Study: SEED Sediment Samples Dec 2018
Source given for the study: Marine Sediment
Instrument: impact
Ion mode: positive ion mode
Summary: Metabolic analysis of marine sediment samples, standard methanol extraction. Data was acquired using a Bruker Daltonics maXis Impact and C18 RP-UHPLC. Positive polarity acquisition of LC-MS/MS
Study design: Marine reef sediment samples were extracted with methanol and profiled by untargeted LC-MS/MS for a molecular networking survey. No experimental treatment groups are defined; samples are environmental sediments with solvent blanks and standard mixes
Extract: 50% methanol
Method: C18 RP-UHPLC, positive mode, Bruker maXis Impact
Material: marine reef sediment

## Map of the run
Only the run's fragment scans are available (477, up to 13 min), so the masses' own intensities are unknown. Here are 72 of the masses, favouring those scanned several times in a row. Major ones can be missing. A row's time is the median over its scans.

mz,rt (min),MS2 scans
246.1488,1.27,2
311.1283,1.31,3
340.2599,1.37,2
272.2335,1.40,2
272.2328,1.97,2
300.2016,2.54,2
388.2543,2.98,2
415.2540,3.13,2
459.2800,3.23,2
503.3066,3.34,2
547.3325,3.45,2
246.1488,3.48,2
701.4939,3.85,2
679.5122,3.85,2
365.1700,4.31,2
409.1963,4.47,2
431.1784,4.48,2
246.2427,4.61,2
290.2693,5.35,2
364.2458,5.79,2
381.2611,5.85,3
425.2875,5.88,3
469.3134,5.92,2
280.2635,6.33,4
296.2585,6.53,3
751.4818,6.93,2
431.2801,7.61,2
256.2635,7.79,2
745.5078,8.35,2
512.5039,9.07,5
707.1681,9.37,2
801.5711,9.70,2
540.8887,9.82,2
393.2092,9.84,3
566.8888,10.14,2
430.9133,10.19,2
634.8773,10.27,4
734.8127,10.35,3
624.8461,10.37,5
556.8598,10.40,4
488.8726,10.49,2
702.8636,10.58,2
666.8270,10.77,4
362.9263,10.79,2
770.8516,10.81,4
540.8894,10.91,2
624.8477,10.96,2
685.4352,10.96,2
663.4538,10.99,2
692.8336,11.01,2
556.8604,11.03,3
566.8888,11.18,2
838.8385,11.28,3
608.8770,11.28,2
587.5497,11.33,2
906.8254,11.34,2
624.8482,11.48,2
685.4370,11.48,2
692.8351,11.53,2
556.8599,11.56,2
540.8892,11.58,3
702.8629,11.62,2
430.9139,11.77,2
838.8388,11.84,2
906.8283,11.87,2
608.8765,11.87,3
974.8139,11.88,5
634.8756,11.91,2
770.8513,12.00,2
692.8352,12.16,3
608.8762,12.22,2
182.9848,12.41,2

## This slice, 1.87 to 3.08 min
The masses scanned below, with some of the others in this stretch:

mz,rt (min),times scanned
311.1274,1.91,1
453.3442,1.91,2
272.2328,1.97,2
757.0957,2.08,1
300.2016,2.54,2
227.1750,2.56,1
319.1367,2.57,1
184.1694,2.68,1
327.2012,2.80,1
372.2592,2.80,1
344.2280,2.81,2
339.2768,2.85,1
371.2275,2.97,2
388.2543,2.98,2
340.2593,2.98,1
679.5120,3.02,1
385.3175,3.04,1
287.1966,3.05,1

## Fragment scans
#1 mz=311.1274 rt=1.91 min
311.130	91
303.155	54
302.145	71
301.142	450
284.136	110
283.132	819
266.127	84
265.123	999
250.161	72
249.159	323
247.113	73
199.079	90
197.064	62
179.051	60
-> Best ion formula, uncertain: C19H19O4+.
Fragment ions: m/z 311.130 C19H19O4+ (precursor); m/z 283.132 C18H19O3+ (loss of CO); m/z 265.123 C18H17O2+ (loss of CH2O2)

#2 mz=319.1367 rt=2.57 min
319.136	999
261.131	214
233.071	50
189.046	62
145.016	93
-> Best ion formula, uncertain: C12H24NaO8+.
Fragment ions: m/z 319.136 C12H24NaO8+ (precursor); m/z 261.131 C10H22NaO6+ (loss of C2H2O2)

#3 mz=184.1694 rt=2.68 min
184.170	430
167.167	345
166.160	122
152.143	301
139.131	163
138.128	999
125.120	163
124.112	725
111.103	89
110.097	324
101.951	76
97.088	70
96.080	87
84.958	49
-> Ion C11H22NO+, likely [M+H]+ of C11H21NO; structure open.
Fragment ions: m/z 184.170 C11H22NO+ (precursor); m/z 166.160 C11H20N+ (loss of H2O); m/z 152.143 C10H18N+ (loss of CH4O); m/z 138.128 C9H16N+ (loss of C2H6O); m/z 124.112 C8H14N+ (loss of C3H8O); m/z 110.097 C7H12N+ (loss of C4H10O); m/z 96.080 C6H10N+ (loss of C5H12O)

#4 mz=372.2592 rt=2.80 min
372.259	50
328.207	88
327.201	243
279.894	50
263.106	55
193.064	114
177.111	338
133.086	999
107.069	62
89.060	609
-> Ion C16H38NO8+, likely [M+NH4]+ of C16H34O8; structure open. Likely class: Organooxygen compounds.
Fragment ions: m/z 372.259 C16H38NO8+ (precursor); m/z 327.201 C14H31O8+ (loss of C2H7N); m/z 177.111 C8H17O4+; m/z 133.086 C6H13O3+; m/z 89.060 C4H9O2+

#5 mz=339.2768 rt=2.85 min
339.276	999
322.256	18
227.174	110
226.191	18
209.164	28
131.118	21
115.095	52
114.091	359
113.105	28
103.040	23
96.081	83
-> Best ion formula, uncertain: C18H35N4O2+.
Fragment ions: m/z 339.276 C18H35N4O2+ (precursor); m/z 227.174 C12H23N2O2+; m/z 226.191 C12H24N3O+; m/z 131.118 C6H15N2O+; m/z 114.091 C6H12NO+; m/z 96.081 C6H10N+

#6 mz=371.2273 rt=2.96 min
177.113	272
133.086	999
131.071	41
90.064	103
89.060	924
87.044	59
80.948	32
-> Octaethylene glycol, OCCOCCOCCOCCOCCOCCOCCOCCO; C16H34O9, [M+H]+. No standard was run.
Candidates for C16H34O9 [M+H]+, with the chance of each: Octaethylene glycol, OCCOCCOCCOCCOCCOCCOCCOCCO (0.92); something else (0.08)
Fragment ions: m/z 177.113 C8H17O4+ (*CCOCCOCCOCCO); m/z 133.086 C6H13O3+ (*CCOCCOCCO); m/z 131.071 C6H11O3+; m/z 89.060 C4H9O2+ (*CCOCCO); m/z 87.044 C4H7O2+

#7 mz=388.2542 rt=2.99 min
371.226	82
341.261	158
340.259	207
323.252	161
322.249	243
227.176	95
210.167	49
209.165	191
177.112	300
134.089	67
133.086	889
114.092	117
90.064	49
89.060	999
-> Elutes with scan 6, and the two masses fit one molecule, C16H34O9, as [M+H]+ there and [M+NH4]+ here. Likely Octaethylene glycol, OCCOCCOCCOCCOCCOCCOCCOCCO (C16H34O9, [M+NH4]+).
Candidates for C16H34O9 [M+NH4]+, with the chance of each: Octaethylene glycol, OCCOCCOCCOCCOCCOCCOCCOCCO (0.88); something else (0.12)
Fragment ions: m/z 371.226 C16H35O9+ (loss of NH3); m/z 177.112 C8H17O4+ (*CCOCCOCCOCCO); m/z 133.086 C6H13O3+ (*CCOCCOCCO); m/z 89.060 C4H9O2+ (*CCOCCO)

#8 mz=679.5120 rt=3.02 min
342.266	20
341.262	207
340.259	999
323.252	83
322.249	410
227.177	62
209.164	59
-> Best ion formula, uncertain: C36H67N6O6+.
Fragment ions: m/z 340.259 C18H34N3O3+; m/z 322.249 C18H32N3O2+; m/z 209.164 C12H21N2O+

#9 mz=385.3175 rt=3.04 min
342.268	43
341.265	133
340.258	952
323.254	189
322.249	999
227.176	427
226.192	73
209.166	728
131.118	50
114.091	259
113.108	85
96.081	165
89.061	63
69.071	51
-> Ion C20H41N4O3+, likely [M+H]+ of C20H40N4O3; structure open. This scan alone may not settle the call.
Candidates for C20H40N4O3 [M+H]+, with the chance of each: CC(=O)NCCCCCCNC(=O)CCCCC(=O)NCCCCCCN (in silico) (0.16); something else (0.84)
Fragment ions: m/z 340.258 C18H34N3O3+ (loss of C2H7N); m/z 322.249 C18H32N3O2+; m/z 226.192 C12H24N3O+; m/z 209.166 C12H21N2O+; m/z 131.118 C6H15N2O+; m/z 114.091 C6H12NO+; m/z 113.108 C6H13N2+; m/z 96.081 C6H10N+

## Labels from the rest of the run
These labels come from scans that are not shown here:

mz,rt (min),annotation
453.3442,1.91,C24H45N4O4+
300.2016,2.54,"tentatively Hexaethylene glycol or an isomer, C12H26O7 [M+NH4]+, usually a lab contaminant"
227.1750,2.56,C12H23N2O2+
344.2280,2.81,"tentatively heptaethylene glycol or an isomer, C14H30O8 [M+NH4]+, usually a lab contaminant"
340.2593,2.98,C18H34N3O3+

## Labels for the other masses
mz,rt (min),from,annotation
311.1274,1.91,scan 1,tentatively C19H19O4+
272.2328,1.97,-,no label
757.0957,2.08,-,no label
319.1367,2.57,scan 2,tentatively C12H24NaO8+
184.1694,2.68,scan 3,probably C11H21NO [M+H]+
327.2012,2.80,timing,"probably [M+H]+ of the molecule that gives 344.2280 (tentatively heptaethylene glycol or an isomer), usually a lab contaminant"
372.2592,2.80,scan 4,probably C16H34O8 [M+NH4]+
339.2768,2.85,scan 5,tentatively C18H35N4O2+
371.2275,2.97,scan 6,"Octaethylene glycol, C16H34O9 [M+H]+, usually a lab contaminant"
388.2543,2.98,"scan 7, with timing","probably [M+NH4]+ of the molecule that gives 371.2275 (Octaethylene glycol), usually a lab contaminant"
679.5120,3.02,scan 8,tentatively C36H67N6O6+
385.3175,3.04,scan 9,probably C20H40N4O3 [M+H]+
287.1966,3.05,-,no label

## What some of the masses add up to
- At 2.81 min, 2 masses probably come from one molecule, tentatively heptaethylene glycol or an isomer (C14H30O8), usually a lab contaminant: 344.2280 [M+NH4]+ and 327.2012 [M+H]+.
- At 2.97 min, 2 masses probably come from one molecule, Octaethylene glycol (C16H34O9), usually a lab contaminant: 371.2275 [M+H]+ and 388.2543 [M+NH4]+.